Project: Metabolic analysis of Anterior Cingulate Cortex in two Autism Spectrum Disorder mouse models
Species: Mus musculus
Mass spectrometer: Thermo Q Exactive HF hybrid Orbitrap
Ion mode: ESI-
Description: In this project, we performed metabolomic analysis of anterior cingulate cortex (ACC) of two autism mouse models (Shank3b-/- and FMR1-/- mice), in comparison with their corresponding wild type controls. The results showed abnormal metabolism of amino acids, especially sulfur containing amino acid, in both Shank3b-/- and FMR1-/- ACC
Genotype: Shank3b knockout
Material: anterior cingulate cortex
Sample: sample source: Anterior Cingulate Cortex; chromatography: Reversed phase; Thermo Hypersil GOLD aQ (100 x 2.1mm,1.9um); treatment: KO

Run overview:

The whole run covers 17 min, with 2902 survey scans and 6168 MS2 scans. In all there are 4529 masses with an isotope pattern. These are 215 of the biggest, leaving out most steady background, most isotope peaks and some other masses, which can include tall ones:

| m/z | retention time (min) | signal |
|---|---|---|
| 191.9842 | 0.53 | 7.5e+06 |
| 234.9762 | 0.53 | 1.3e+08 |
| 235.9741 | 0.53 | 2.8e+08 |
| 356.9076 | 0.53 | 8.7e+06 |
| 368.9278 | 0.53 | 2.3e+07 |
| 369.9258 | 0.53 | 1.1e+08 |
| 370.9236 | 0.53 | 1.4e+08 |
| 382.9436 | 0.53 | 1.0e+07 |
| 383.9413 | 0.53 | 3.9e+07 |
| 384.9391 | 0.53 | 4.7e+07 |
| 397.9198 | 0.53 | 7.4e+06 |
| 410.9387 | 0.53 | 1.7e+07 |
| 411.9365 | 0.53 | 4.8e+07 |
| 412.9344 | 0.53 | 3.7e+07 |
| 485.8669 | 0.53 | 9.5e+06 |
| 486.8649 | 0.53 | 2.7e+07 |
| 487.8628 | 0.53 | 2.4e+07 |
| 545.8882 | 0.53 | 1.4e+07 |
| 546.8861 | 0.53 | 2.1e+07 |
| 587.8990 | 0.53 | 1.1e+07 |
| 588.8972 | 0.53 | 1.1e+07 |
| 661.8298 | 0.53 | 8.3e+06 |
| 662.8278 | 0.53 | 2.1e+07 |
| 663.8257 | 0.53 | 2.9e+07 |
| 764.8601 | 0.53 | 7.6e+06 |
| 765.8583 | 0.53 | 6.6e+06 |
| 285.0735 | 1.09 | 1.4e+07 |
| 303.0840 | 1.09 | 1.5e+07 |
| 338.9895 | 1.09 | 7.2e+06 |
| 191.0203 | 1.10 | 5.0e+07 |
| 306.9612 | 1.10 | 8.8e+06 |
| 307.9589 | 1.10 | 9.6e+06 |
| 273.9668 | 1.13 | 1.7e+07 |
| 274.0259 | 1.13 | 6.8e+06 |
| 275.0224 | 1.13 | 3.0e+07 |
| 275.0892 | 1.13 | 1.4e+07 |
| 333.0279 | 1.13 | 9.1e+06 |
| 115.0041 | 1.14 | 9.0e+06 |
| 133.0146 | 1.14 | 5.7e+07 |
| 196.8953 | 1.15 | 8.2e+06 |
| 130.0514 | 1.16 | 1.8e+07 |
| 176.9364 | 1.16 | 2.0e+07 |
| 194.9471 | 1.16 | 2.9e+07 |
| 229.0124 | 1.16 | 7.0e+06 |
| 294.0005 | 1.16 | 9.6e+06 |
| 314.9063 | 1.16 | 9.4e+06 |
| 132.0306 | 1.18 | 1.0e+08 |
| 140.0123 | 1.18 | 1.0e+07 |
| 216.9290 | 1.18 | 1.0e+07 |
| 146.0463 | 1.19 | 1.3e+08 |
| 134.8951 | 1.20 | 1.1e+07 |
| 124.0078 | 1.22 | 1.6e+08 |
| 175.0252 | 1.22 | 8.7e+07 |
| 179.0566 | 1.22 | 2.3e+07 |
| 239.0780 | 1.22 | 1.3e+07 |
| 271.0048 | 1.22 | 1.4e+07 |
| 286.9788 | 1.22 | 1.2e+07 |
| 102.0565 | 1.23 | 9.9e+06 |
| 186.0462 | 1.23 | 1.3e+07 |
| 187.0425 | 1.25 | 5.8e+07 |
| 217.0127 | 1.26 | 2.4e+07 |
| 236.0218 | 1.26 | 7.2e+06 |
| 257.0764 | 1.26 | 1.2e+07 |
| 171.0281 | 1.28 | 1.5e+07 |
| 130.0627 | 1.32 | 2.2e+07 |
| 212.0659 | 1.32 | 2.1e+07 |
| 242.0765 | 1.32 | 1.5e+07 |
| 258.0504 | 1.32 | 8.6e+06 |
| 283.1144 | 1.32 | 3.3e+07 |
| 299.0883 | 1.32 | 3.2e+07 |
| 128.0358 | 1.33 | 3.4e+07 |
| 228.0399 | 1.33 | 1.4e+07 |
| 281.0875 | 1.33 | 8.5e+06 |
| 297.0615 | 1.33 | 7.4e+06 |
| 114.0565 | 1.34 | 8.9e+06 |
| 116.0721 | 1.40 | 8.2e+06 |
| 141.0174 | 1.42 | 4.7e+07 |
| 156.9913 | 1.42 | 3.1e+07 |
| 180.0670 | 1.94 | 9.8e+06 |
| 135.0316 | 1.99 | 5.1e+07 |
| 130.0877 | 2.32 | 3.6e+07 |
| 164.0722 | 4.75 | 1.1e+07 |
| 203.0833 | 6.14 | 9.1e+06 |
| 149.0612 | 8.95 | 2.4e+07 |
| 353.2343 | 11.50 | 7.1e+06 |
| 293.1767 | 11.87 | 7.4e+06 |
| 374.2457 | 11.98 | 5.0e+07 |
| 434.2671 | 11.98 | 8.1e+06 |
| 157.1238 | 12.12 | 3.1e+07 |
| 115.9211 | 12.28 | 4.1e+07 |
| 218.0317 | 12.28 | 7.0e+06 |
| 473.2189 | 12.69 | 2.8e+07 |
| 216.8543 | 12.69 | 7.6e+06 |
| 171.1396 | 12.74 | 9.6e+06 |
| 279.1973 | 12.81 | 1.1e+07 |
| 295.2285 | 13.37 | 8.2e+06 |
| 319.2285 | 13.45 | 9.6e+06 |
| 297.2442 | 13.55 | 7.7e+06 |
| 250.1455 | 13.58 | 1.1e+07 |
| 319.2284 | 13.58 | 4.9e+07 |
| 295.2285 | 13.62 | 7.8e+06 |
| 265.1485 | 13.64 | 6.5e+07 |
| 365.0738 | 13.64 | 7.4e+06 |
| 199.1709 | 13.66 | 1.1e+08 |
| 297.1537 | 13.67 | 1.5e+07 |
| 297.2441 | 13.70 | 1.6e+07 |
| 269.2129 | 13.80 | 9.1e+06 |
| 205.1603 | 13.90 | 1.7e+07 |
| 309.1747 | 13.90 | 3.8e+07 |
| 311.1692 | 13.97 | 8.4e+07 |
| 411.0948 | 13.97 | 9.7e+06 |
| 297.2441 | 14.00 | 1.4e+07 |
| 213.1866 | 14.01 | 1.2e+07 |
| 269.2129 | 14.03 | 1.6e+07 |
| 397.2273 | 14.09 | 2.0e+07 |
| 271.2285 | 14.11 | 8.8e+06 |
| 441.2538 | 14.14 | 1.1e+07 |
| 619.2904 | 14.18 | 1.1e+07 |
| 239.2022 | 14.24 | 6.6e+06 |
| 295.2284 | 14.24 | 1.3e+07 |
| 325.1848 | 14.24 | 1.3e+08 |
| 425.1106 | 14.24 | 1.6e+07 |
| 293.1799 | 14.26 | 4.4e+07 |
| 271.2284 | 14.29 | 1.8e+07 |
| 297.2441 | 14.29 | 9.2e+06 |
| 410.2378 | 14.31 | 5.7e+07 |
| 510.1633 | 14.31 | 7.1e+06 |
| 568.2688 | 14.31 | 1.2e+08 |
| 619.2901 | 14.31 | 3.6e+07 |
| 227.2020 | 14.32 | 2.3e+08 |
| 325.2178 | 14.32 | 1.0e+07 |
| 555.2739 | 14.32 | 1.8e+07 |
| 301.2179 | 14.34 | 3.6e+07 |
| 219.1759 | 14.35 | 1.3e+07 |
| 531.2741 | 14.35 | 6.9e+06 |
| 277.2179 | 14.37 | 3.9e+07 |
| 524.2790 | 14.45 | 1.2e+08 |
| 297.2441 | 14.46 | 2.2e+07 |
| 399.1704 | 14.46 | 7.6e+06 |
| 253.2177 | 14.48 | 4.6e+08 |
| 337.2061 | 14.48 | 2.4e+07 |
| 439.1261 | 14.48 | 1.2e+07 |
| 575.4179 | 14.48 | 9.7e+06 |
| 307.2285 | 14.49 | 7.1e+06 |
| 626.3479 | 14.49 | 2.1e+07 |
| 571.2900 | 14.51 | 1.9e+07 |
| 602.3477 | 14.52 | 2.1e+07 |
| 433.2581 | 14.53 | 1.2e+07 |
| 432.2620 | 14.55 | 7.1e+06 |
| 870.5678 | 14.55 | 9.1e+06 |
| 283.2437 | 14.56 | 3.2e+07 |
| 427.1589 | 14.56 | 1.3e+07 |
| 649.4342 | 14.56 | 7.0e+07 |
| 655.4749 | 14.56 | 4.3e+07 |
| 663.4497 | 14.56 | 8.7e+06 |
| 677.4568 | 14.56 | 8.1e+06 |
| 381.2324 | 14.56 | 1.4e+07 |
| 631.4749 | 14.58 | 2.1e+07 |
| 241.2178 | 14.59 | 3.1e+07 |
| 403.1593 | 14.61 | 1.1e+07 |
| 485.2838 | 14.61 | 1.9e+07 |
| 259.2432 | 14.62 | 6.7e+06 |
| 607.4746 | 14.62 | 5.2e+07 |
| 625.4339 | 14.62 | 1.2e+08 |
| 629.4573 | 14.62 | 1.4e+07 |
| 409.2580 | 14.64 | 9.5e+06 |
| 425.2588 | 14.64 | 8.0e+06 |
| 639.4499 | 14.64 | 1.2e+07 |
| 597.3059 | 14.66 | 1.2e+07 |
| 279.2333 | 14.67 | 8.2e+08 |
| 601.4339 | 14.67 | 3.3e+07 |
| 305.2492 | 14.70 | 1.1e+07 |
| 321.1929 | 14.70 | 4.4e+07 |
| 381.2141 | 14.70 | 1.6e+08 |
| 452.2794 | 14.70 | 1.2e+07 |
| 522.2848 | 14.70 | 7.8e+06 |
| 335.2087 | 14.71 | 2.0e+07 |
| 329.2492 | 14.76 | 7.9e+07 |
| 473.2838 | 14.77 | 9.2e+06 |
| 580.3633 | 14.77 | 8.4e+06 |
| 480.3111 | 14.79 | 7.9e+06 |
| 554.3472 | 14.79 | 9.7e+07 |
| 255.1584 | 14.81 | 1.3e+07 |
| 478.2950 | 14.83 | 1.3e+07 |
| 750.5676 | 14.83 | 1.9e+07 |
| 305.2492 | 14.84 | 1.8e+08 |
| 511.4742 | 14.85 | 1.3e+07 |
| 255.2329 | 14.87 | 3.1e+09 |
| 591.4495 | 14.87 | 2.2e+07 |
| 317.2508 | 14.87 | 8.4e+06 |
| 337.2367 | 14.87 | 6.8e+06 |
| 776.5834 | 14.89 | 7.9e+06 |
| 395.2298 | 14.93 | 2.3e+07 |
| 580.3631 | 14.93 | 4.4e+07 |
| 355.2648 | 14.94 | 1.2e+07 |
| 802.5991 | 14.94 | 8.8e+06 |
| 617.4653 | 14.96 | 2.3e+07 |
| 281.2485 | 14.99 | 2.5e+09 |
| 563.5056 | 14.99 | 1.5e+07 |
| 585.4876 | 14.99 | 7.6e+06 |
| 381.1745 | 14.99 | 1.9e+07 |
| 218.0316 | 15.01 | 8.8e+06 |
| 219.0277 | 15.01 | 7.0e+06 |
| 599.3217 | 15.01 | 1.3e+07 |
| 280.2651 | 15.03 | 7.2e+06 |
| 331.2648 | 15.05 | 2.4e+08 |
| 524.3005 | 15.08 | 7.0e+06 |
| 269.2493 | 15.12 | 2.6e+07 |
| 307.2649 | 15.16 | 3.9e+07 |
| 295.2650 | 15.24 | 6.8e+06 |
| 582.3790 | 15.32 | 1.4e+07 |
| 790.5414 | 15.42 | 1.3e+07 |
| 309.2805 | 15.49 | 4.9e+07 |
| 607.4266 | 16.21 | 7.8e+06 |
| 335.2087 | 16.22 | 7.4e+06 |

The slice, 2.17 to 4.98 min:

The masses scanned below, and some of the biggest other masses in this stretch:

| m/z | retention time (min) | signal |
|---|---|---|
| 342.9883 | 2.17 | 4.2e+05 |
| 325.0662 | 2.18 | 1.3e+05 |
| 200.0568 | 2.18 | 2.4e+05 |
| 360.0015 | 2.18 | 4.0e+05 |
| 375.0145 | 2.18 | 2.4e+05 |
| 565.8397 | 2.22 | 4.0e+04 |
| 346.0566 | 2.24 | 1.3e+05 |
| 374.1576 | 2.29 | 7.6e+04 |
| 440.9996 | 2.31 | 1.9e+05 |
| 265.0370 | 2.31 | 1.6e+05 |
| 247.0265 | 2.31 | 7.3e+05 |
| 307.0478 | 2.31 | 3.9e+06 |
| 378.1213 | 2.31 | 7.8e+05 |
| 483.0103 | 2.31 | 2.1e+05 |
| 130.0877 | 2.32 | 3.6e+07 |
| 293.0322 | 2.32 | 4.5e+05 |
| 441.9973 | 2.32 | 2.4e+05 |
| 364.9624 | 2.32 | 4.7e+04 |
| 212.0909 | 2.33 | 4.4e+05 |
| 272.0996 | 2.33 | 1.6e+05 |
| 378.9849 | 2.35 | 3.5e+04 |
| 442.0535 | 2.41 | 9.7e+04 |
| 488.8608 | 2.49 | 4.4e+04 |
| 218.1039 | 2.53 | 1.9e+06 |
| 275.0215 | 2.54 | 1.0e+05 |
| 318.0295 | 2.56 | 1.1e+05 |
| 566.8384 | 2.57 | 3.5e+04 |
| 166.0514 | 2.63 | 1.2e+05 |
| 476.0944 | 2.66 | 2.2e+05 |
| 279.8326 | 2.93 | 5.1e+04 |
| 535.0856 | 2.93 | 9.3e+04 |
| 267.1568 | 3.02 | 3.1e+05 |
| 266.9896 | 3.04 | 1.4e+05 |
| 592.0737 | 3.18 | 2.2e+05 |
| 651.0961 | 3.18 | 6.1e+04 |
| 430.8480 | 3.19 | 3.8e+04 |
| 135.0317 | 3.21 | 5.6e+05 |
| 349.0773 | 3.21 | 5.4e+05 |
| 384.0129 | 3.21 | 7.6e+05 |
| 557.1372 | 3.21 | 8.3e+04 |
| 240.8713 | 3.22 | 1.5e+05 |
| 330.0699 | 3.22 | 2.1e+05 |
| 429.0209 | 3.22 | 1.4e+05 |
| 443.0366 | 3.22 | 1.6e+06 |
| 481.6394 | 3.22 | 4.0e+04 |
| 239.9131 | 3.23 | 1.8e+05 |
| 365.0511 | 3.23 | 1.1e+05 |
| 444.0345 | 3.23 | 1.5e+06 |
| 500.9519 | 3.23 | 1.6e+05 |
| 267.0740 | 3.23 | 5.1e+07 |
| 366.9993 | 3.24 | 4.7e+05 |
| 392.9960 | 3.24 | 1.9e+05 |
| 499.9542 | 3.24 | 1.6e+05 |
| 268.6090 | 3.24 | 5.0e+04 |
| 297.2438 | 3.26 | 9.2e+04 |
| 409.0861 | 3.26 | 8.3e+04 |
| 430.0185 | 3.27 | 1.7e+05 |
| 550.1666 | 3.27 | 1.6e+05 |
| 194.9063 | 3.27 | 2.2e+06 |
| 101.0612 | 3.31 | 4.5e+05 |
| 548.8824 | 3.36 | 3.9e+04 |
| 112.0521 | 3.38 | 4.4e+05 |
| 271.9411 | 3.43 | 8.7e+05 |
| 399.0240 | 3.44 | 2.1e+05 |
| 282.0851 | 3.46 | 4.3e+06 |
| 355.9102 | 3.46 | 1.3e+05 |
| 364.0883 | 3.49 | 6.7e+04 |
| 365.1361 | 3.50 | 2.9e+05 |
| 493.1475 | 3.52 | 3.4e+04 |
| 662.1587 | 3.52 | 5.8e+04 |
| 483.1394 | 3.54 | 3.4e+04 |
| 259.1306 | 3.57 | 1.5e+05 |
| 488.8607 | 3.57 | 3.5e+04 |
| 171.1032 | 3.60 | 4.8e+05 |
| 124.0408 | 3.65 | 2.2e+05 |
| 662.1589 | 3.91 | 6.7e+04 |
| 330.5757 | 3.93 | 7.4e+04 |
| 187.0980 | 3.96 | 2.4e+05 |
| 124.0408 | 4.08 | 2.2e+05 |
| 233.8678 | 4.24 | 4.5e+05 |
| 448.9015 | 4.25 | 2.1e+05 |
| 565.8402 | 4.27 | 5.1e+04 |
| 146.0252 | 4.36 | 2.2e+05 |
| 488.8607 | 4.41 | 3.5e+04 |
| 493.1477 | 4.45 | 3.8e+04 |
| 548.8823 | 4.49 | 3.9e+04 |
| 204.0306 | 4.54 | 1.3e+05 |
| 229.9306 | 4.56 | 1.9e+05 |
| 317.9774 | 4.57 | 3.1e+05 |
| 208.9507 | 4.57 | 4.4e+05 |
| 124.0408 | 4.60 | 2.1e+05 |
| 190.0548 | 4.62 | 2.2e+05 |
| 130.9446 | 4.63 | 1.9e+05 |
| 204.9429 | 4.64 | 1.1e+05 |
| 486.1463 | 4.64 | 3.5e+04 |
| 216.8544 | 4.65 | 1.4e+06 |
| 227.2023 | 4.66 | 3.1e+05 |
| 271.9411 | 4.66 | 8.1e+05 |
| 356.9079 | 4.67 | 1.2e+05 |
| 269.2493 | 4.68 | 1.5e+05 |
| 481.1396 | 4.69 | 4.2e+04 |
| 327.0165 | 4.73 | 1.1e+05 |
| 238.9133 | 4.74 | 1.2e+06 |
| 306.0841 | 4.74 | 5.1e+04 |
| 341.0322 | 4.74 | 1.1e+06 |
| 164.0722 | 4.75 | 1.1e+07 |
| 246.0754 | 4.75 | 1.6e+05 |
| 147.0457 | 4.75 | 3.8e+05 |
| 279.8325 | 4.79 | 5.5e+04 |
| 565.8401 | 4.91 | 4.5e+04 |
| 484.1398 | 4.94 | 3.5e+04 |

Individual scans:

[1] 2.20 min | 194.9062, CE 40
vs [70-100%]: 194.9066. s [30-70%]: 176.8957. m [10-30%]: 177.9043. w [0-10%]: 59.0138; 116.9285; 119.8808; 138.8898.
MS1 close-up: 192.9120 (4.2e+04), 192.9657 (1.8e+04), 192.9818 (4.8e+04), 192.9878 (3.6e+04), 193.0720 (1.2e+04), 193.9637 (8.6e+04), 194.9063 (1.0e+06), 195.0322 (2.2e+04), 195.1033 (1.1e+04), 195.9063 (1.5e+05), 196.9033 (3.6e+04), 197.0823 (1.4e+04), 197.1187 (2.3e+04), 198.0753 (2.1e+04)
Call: Reads as inorganic or metal-containing ion.

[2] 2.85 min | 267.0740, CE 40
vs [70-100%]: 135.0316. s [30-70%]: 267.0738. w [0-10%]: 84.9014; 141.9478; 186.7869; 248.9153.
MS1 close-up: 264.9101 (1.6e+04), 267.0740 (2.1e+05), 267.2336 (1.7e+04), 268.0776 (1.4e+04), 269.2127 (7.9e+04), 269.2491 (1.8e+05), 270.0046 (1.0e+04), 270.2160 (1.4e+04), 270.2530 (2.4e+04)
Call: Tentatively Inosine, O=c1nc[nH]c2c1ncn2C1OC(CO)C(O)C1O or a related isomer (C10H12N4O5, [M-H]-).
Chance of each structure for C10H12N4O5 [M-H]-: Inosine, O=c1nc[nH]c2c1ncn2C1OC(CO)C(O)C1O, p=41% | Allopurinol riboside, OCC1OC(n2ncc3c(O)ncnc32)C(O)C1O, p=12% | none of these, p=47%
Assigned peaks: m/z 267.0738 C10H11N4O5- precursor | m/z 135.0316 C5H3N4O-

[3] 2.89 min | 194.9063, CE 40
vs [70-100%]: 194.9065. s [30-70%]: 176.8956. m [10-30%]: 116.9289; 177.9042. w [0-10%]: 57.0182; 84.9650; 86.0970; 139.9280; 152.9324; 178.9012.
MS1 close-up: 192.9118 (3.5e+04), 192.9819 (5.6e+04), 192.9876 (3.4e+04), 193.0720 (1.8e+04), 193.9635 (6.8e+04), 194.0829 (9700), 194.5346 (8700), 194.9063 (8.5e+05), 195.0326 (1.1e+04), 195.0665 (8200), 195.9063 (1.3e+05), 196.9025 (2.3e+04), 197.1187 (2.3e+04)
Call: Reads as inorganic or metal-containing ion.

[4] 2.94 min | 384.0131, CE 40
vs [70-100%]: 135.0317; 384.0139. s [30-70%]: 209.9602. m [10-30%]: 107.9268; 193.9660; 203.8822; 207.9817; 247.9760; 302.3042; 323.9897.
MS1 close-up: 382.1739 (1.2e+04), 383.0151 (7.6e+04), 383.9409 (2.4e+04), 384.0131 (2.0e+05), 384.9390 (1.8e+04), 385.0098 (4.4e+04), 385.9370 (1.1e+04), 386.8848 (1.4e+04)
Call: Mass differences fit C6H8O6 to 207.9817.

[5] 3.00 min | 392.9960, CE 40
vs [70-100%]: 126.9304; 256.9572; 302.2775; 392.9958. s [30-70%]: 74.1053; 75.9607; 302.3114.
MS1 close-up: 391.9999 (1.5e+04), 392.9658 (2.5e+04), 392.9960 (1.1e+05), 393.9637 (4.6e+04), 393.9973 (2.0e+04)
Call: Reads as inorganic or metal-containing ion.

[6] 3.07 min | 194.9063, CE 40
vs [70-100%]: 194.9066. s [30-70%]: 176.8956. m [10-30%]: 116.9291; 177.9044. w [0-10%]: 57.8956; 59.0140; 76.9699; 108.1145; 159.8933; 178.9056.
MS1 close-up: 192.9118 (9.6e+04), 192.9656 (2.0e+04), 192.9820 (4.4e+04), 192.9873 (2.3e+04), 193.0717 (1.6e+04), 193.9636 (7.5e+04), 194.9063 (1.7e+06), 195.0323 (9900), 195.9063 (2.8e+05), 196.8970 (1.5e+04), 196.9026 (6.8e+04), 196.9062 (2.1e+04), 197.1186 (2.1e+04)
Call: Reads as inorganic or metal-containing ion.

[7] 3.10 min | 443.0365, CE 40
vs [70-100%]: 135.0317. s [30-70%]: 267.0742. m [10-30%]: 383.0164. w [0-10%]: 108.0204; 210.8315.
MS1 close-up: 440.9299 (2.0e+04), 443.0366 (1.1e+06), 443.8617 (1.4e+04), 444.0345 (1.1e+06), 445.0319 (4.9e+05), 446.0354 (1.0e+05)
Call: Mass differences fit C2H4O2 to 383.0164.

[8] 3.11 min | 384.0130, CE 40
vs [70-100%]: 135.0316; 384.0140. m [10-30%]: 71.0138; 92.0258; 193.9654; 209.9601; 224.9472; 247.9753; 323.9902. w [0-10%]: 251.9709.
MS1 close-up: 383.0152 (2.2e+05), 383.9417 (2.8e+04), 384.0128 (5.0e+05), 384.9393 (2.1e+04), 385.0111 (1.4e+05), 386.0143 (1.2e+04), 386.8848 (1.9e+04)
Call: No confident match or formula.

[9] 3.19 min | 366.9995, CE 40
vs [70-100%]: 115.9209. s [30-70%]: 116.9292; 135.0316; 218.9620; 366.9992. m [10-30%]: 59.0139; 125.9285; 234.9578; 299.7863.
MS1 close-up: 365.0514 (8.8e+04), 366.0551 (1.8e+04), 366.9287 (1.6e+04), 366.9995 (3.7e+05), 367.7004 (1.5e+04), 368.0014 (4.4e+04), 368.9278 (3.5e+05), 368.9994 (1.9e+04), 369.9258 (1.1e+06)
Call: Reads as inorganic or metal-containing ion.

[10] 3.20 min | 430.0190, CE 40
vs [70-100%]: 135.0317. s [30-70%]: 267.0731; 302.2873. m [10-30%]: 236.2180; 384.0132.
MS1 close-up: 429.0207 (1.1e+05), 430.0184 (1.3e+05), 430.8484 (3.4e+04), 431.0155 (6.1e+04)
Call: Mass differences fit CH2O2 to 384.0132.

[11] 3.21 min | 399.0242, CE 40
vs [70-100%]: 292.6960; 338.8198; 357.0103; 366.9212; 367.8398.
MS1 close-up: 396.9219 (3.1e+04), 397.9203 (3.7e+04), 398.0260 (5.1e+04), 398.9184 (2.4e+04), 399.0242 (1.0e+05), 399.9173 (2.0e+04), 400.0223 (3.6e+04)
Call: Reads as inorganic or metal-containing ion.

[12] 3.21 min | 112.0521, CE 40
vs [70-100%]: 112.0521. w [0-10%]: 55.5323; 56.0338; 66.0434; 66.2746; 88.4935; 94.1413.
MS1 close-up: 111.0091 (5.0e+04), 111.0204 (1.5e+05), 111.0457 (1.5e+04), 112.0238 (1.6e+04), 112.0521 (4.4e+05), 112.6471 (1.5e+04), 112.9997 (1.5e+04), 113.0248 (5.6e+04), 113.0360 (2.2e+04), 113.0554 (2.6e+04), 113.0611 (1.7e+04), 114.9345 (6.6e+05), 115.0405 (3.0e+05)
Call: Tentative composition C4H6N3O-. A better scan would help confirm this.

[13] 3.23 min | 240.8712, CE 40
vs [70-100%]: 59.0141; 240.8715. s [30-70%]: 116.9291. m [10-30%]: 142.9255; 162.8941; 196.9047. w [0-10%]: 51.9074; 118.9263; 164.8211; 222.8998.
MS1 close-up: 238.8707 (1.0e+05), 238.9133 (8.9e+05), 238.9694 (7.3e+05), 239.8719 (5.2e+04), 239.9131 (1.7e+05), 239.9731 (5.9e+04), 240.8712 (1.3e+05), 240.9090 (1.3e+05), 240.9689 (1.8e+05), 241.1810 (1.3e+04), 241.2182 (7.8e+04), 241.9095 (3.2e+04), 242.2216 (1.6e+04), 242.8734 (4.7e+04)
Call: Reads as inorganic or metal-containing ion. The spectrum may be mixed.

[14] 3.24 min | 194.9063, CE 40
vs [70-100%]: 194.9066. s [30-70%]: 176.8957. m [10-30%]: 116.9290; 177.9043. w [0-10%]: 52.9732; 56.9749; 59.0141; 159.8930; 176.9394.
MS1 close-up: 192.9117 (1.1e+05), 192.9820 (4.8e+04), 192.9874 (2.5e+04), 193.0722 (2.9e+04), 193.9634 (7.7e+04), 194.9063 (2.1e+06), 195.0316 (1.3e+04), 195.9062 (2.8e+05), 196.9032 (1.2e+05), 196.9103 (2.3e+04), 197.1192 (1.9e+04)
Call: Reads as inorganic or metal-containing ion.

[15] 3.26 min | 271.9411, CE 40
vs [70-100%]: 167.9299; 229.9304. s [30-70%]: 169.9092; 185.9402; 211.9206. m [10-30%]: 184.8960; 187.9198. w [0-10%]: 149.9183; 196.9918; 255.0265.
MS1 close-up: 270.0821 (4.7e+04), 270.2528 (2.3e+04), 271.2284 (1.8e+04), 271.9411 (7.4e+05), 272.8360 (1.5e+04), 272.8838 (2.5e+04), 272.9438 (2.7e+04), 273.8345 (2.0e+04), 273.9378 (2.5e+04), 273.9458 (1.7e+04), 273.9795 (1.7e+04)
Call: Reads as inorganic or metal-containing ion.

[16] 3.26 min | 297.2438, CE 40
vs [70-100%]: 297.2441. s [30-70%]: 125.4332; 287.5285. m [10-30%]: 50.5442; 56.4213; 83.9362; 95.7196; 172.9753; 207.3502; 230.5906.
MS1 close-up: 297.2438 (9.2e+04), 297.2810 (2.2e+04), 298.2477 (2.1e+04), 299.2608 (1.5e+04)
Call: Tentative composition C18H33O3-. A better scan would help confirm this. Much of the strong signal is not assigned to this ion.

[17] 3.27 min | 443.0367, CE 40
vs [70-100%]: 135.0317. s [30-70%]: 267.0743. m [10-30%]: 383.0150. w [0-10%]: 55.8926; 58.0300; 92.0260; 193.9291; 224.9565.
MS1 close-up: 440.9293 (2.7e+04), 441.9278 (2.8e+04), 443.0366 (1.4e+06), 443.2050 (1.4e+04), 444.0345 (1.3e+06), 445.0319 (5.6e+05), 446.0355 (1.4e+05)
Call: Tentative formulas, best first: C17H17Cl2N4O4S- 0.22. Mass differences fit C2H4O2 to 383.0150.

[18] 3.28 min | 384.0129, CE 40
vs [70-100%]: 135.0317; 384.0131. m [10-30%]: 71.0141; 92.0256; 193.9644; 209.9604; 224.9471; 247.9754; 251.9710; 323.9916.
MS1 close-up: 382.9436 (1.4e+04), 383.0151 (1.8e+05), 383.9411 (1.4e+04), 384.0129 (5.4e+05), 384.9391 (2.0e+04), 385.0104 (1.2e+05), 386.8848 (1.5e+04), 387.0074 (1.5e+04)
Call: Mass differences fit C2H4O2 to 323.9916, C5H8O4 to 251.9710.

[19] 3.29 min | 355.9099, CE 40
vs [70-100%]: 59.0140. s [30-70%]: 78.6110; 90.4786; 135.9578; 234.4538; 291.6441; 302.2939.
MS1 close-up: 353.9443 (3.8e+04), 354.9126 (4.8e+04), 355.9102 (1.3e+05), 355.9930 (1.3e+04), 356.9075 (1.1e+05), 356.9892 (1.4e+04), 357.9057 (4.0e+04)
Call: Reads as inorganic or metal-containing ion. A better scan would help confirm this.

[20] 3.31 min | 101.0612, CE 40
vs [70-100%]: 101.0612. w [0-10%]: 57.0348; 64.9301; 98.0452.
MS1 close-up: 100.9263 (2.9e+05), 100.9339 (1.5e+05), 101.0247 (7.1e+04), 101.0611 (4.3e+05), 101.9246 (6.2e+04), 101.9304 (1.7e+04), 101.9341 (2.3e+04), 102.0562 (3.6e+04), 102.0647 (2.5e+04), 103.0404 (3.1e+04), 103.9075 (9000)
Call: C5H9O2-; most likely C5H10O2 as [M-H]-. No structure assigned. The spectrum may be mixed.

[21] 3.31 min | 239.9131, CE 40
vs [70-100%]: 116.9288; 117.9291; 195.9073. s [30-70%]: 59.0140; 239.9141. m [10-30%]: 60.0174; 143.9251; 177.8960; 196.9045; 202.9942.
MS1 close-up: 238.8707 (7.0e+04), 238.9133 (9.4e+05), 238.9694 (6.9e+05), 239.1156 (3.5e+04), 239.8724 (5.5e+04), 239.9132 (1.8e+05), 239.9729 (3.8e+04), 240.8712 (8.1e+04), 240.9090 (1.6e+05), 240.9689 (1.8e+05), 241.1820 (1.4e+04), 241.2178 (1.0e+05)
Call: Reads as inorganic or metal-containing ion.

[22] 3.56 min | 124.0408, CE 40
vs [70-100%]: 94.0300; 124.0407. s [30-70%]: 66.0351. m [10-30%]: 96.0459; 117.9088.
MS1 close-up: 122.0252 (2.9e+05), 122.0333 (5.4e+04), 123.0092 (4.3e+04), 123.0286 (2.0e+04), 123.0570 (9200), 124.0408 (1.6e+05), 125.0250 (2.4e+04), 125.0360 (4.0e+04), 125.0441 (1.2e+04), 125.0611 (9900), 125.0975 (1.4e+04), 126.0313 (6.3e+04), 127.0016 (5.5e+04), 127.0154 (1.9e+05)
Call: C6H6NO2-; most likely C6H7NO2 as [M-H]-. No structure assigned. Class: Organooxygen compounds.
Chance of each structure for C6H7NO2 [M-H]-: 5-(hydroxymethyl)-1H-pyrrole-2-carbaldehyde, O=Cc1ccc(CO)[nH]1, p=24% | 4-(hydroxymethyl)-1H-pyrrole-2-carbaldehyde, O=Cc1cc(CO)c[nH]1, p=13% | 3-(hydroxymethyl)-1H-pyrrole-2-carbaldehyde, O=Cc1[nH]ccc1CO, p=9% | none of these, p=54%
Assigned peaks: m/z 124.0407 C6H6NO2- precursor | m/z 96.0459 C5H6NO- | m/z 94.0300 C5H4NO- | m/z 66.0351 C4H4N-

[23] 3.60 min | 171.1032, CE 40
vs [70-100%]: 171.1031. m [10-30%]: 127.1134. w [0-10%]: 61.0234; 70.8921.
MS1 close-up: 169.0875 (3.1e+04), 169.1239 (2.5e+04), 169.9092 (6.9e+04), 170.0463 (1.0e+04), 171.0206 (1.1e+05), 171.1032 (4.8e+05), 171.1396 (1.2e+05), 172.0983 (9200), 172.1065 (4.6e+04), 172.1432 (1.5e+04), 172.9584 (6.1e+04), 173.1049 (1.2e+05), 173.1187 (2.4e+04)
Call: Composition C9H15O3-; not identified further.
Assigned peaks: m/z 171.1031 C9H15O3- precursor | m/z 127.1134 C8H15O-

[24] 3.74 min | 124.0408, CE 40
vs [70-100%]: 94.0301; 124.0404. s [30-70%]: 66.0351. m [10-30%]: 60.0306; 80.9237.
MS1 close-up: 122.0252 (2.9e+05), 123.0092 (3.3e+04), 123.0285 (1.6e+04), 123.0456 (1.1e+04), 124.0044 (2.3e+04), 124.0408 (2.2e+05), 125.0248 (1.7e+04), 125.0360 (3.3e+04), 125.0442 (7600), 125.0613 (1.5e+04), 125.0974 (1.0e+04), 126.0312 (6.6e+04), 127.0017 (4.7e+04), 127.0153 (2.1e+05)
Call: C6H6NO2-; most likely C6H7NO2 as [M-H]-. No structure assigned.
Chance of each structure for C6H7NO2 [M-H]-: 5-(hydroxymethyl)-1H-pyrrole-2-carbaldehyde, O=Cc1ccc(CO)[nH]1, p=12% | 3-Hydroxypyridine-2-methanol, OCc1ncccc1O, p=4% | none of these, p=84%
Assigned peaks: m/z 124.0404 C6H6NO2- precursor | m/z 94.0301 C5H4NO- | m/z 66.0351 C4H4N-

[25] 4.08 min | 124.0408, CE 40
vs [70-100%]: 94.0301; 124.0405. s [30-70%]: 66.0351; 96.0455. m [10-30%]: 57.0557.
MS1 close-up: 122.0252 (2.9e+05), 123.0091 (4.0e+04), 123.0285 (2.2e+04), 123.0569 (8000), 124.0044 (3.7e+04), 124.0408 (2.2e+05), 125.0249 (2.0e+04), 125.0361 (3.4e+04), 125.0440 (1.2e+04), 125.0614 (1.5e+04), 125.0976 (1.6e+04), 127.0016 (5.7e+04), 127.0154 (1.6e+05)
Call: C6H6NO2-; most likely C6H7NO2 as [M-H]-. No structure assigned.
Chance of each structure for C6H7NO2 [M-H]-: 5-(hydroxymethyl)-1H-pyrrole-2-carbaldehyde, O=Cc1ccc(CO)[nH]1, p=24% | 4-(hydroxymethyl)-1H-pyrrole-2-carbaldehyde, O=Cc1cc(CO)c[nH]1, p=13% | 3-(hydroxymethyl)-1H-pyrrole-2-carbaldehyde, O=Cc1[nH]ccc1CO, p=9% | none of these, p=54%
Assigned peaks: m/z 124.0405 C6H6NO2- precursor | m/z 96.0455 C5H6NO- | m/z 94.0301 C5H4NO- | m/z 66.0351 C4H4N-

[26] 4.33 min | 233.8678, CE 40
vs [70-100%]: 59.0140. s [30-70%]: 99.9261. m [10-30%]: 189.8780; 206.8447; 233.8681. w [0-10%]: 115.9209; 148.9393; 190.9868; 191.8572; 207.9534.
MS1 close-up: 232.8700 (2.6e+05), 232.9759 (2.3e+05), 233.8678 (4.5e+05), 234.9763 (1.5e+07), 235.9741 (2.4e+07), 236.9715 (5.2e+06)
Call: Reads as inorganic or metal-containing ion.

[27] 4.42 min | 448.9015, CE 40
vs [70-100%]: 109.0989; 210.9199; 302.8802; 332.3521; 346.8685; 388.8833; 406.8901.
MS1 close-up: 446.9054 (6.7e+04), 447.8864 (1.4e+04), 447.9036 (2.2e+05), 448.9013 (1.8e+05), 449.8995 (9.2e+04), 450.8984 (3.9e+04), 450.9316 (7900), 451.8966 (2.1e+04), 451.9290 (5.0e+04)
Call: Reads as inorganic or metal-containing ion.

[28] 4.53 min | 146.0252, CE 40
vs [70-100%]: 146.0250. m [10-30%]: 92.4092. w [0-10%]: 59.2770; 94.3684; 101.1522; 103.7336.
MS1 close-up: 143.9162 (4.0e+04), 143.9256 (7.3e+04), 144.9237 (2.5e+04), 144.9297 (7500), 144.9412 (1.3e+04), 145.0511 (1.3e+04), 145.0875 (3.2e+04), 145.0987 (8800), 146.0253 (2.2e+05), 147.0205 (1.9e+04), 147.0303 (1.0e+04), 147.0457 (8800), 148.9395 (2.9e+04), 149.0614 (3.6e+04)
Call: Composition C8H4NO2-; not identified further. A better scan would help confirm this.

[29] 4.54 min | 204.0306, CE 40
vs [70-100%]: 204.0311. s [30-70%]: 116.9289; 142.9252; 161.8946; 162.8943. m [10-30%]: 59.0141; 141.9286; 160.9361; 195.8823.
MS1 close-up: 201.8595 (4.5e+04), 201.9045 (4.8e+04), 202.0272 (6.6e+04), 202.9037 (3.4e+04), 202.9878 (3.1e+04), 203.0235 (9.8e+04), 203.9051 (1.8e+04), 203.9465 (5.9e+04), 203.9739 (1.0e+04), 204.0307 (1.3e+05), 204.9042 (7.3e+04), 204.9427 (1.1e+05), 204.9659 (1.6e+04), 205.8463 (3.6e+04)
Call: Reads as inorganic or metal-containing ion.

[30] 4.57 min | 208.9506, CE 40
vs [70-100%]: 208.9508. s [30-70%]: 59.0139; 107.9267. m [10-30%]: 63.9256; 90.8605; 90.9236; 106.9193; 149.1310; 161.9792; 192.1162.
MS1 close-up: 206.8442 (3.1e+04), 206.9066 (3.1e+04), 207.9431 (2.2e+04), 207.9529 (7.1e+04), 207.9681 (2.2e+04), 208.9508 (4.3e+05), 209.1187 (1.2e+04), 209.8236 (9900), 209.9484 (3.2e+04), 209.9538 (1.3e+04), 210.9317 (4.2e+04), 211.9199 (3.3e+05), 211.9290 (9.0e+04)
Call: Reads as inorganic or metal-containing ion. A better scan would help confirm this.

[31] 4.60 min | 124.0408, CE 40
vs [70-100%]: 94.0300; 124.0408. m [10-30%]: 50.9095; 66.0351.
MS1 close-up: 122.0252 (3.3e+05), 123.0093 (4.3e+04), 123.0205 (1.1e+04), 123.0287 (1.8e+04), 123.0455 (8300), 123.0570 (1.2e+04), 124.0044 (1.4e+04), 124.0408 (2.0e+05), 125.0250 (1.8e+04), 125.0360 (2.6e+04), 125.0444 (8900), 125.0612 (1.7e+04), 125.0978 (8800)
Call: C6H6NO2-; most likely C6H7NO2 as [M-H]-. No structure assigned.
Chance of each structure for C6H7NO2 [M-H]-: 5-(hydroxymethyl)-1H-pyrrole-2-carbaldehyde, O=Cc1ccc(CO)[nH]1, p=16% | 4-(hydroxymethyl)-1H-pyrrole-2-carbaldehyde, O=Cc1cc(CO)c[nH]1, p=15% | 3-(hydroxymethyl)-1H-pyrrole-2-carbaldehyde, O=Cc1[nH]ccc1CO, p=6% | none of these, p=63%
Assigned peaks: m/z 124.0408 C6H6NO2- precursor | m/z 94.0300 C5H4NO- | m/z 66.0351 C4H4N-

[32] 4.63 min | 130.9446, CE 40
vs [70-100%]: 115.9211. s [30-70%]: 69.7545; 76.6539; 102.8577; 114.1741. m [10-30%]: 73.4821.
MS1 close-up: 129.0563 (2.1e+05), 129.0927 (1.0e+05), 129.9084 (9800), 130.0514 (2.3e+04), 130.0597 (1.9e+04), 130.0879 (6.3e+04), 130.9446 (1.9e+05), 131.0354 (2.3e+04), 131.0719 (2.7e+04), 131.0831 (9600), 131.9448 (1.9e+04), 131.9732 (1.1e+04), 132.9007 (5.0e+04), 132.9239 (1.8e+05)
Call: Reads as inorganic or metal-containing ion. A better scan would help confirm this.

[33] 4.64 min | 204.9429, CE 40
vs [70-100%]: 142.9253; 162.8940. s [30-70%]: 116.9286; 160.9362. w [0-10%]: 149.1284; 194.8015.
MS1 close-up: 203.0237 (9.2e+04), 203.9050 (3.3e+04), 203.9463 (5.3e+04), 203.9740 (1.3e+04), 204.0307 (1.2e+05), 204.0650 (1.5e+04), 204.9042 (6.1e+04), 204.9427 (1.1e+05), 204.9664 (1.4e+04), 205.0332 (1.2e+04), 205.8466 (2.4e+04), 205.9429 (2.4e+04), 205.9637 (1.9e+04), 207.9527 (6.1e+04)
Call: Reads as inorganic or metal-containing ion.

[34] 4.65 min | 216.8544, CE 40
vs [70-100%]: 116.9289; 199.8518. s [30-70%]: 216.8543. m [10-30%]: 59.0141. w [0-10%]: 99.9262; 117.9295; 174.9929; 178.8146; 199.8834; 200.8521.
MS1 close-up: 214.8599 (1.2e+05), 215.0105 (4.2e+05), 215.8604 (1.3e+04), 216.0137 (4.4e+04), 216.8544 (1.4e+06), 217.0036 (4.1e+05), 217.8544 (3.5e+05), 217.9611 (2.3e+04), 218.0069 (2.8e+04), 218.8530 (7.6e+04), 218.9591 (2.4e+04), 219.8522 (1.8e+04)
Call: Reads as inorganic or metal-containing ion.

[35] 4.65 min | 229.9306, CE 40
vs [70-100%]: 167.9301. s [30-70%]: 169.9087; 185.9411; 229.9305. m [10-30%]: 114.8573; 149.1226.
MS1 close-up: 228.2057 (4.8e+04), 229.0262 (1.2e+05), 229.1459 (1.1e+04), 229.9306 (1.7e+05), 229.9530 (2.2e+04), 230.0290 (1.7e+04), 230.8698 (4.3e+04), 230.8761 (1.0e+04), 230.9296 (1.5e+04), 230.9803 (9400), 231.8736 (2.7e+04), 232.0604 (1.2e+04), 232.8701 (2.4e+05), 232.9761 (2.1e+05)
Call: Reads as inorganic or metal-containing ion.

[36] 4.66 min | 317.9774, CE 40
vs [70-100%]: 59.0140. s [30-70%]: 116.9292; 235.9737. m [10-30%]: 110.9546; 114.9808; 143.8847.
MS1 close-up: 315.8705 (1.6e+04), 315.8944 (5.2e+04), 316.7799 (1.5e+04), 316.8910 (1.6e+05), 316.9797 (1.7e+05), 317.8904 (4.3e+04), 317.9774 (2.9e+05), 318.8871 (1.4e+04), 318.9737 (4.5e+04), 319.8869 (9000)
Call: Reads as salt cluster ion (C6H11NO8PNaK-).

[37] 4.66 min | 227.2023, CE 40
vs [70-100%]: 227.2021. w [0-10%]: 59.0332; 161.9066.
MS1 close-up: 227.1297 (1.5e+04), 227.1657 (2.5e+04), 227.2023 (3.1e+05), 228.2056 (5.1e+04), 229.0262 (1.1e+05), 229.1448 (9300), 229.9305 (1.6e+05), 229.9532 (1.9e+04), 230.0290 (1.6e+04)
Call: Tentative composition C14H27O2-. A better scan would help confirm this.

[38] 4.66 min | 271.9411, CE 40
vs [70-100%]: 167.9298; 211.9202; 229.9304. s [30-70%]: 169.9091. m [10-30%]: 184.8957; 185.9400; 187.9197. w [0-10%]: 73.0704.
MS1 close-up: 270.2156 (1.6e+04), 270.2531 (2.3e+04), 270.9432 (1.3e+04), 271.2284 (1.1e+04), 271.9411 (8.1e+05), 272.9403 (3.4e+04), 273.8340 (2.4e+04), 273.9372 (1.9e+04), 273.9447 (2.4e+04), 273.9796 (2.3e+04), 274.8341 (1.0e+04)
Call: Reads as inorganic or metal-containing ion.

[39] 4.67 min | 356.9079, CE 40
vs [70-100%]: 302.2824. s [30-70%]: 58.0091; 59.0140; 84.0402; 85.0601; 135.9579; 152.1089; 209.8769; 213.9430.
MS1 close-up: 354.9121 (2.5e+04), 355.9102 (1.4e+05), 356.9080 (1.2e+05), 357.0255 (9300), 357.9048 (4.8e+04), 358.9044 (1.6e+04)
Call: Reads as inorganic or metal-containing ion. A better scan would help confirm this.

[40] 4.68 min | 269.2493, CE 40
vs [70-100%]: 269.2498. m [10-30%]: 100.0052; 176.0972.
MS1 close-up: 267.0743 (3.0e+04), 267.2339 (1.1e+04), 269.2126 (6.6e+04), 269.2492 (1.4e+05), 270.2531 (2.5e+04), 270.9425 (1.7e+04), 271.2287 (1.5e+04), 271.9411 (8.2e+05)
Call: Tentative composition C17H33O2-. A better scan would help confirm this.

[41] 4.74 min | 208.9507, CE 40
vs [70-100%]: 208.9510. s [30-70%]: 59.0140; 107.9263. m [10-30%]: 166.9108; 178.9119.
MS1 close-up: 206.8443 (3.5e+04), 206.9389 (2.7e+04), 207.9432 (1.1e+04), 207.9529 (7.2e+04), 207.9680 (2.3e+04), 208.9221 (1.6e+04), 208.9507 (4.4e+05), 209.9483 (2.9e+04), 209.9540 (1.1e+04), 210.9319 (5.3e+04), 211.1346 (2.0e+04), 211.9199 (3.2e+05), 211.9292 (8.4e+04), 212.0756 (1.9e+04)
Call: Reads as inorganic or metal-containing ion.

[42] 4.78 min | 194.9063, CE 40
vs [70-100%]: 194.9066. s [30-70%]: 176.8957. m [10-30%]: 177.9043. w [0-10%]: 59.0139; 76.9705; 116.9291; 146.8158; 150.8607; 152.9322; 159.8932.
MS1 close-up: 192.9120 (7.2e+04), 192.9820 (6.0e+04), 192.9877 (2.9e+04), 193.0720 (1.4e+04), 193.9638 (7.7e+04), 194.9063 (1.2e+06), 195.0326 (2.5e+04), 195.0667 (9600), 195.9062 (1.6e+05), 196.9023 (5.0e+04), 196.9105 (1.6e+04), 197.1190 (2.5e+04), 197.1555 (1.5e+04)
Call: Reads as inorganic or metal-containing ion.

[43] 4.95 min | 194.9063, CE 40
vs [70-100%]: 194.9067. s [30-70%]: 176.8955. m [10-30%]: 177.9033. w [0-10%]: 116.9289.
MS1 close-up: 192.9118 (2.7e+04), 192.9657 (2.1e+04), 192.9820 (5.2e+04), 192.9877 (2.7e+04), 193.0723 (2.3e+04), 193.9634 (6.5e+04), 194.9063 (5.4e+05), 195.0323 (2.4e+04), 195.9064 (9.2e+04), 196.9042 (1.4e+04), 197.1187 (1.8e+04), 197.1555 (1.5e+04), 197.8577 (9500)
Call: Reads as inorganic or metal-containing ion.

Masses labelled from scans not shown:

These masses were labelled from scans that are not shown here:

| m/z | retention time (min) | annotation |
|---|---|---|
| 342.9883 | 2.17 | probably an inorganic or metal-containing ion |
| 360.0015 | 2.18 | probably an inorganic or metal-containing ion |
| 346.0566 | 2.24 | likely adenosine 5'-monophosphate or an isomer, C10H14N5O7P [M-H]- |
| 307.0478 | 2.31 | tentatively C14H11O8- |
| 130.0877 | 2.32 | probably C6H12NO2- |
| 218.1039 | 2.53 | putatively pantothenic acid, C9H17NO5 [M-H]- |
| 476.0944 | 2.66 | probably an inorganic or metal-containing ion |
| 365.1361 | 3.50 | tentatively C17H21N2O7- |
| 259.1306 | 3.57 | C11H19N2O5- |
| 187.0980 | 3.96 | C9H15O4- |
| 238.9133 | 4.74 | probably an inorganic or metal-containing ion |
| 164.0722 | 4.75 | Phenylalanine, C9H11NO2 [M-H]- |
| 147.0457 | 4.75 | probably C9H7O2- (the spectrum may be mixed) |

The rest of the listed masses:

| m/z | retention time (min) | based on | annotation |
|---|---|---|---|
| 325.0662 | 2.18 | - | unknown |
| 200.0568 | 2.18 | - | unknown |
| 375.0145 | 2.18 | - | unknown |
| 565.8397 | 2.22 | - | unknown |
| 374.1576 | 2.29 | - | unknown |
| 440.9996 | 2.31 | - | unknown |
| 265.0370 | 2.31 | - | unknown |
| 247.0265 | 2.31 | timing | probably [M-H]- of the molecule that gives 307.0478 (tentatively C12H8O6) |
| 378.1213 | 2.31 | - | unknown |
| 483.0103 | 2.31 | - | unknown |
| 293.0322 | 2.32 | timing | probably [M+HCOO]- of the molecule that gives 307.0478 (tentatively C12H8O6) |
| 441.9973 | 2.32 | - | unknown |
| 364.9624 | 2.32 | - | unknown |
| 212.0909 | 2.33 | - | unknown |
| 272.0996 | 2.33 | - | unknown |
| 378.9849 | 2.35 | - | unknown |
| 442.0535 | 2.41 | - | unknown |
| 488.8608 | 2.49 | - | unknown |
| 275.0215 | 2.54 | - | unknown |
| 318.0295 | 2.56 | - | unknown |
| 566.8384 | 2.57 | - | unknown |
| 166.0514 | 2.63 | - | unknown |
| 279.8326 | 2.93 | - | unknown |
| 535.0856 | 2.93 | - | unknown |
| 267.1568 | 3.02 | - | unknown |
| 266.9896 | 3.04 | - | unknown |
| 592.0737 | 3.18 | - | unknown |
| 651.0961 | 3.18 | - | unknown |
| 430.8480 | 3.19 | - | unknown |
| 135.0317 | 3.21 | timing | probably an in-source fragment of the molecule that gives 267.0740 (tentatively Inosine or an isomer) |
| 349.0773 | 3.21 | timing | probably [M-H+CH3COONa]- of the molecule that gives 267.0740 (tentatively Inosine or an isomer) |
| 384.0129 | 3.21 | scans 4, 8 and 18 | unknown |
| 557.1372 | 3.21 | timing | probably [2M+Na-2H]- of the molecule that gives 267.0740 (tentatively Inosine or an isomer) |
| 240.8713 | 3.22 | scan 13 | probably an inorganic or metal-containing ion |
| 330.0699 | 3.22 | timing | probably [M+NO3]- of the molecule that gives 267.0740 (tentatively Inosine or an isomer) |
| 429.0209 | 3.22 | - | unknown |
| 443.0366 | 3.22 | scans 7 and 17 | unknown |
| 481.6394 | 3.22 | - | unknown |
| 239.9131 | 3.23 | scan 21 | probably an inorganic or metal-containing ion |
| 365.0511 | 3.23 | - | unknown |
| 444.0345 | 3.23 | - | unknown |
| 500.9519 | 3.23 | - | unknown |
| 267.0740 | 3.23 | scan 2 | tentatively Inosine or an isomer, C10H12N4O5 [M-H]- |
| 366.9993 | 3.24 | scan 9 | probably an inorganic or metal-containing ion |
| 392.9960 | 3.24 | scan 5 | probably an inorganic or metal-containing ion |
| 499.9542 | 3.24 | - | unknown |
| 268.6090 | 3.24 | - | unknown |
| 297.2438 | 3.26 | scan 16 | tentatively C18H33O3- (the spectrum may be mixed) |
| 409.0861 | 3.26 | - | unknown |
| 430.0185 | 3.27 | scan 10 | unknown |
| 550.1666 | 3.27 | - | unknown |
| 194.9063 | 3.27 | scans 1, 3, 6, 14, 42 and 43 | probably an inorganic or metal-containing ion |
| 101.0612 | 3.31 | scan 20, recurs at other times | probably C5H10O2 [M-H]- (the spectrum may be mixed) (perhaps background, or a peak's tail) |
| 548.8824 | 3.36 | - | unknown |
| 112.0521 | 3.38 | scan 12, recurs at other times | tentatively C4H6N3O- (perhaps background, or a peak's tail) |
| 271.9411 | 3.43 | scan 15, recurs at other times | probably an inorganic or metal-containing ion (perhaps background, or a peak's tail) |
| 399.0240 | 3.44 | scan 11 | probably an inorganic or metal-containing ion |
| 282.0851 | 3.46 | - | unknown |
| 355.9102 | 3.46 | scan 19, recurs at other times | probably an inorganic or metal-containing ion (perhaps background, or a peak's tail) |
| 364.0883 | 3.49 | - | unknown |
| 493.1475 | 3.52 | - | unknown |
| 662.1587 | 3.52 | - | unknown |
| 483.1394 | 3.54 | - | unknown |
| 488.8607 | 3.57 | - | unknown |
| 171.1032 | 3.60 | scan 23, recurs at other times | C9H15O3- (perhaps background, or a peak's tail) |
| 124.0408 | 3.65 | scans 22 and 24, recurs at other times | probably C6H7NO2 [M-H]- (perhaps background, or a peak's tail) |
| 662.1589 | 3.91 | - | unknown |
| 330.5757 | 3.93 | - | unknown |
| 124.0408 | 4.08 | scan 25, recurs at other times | probably C6H7NO2 [M-H]- (perhaps background, or a peak's tail) |
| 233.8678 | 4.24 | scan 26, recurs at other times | probably an inorganic or metal-containing ion (perhaps background, or a peak's tail) |
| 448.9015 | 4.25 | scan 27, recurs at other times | probably an inorganic or metal-containing ion (perhaps background, or a peak's tail) |
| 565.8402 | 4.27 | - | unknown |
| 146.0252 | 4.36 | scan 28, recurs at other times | probably C8H4NO2- (perhaps background, or a peak's tail) |
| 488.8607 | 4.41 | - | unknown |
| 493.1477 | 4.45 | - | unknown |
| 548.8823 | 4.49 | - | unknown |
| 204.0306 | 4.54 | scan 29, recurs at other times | probably an inorganic or metal-containing ion (perhaps background, or a peak's tail) |
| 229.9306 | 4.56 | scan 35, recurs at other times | probably an inorganic or metal-containing ion (perhaps background, or a peak's tail) |
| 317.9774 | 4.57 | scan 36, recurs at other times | probably a salt cluster ion (perhaps background, or a peak's tail) |
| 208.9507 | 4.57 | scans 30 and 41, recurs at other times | probably an inorganic or metal-containing ion (perhaps background, or a peak's tail) |
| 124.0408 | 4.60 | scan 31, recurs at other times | probably C6H7NO2 [M-H]- (perhaps background, or a peak's tail) |
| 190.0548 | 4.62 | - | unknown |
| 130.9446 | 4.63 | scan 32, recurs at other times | probably an inorganic or metal-containing ion (perhaps background, or a peak's tail) |
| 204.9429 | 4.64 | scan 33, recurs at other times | probably an inorganic or metal-containing ion (perhaps background, or a peak's tail) |
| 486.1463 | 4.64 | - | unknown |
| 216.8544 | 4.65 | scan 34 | probably an inorganic or metal-containing ion |
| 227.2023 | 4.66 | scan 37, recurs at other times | tentatively C14H27O2- (perhaps background, or a peak's tail) |
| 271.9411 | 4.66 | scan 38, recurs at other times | probably an inorganic or metal-containing ion (perhaps background, or a peak's tail) |
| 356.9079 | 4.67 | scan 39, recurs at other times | probably an inorganic or metal-containing ion (perhaps background, or a peak's tail) |
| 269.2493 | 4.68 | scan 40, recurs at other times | tentatively C17H33O2- (perhaps background, or a peak's tail) |
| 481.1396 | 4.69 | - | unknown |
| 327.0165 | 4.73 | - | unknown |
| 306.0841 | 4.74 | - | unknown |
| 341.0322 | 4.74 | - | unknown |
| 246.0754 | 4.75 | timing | probably [M-H+CH3COONa]- of the molecule that gives 164.0722 (Phenylalanine) |
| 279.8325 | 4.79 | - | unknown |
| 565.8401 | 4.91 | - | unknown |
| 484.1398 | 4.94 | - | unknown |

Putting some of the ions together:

- At 2.31 min, 3 masses probably come from one molecule, C12H8O6: 307.0478 [M+CH3COO]-, 247.0265 [M-H]- and 293.0322 [M+HCOO]-.
- At 3.23 min, 5 masses probably come from one molecule, tentatively Inosine or an isomer (C10H12N4O5): 267.0740 [M-H]-, 330.0699 [M+NO3]-, 349.0773 [M-H+CH3COONa]-, 557.1372 [2M+Na-2H]- and 135.0317 fragment.
- At 4.75 min, 2 masses probably come from one molecule, Phenylalanine (C9H11NO2): 164.0722 [M-H]- and 246.0754 [M-H+CH3COONa]-.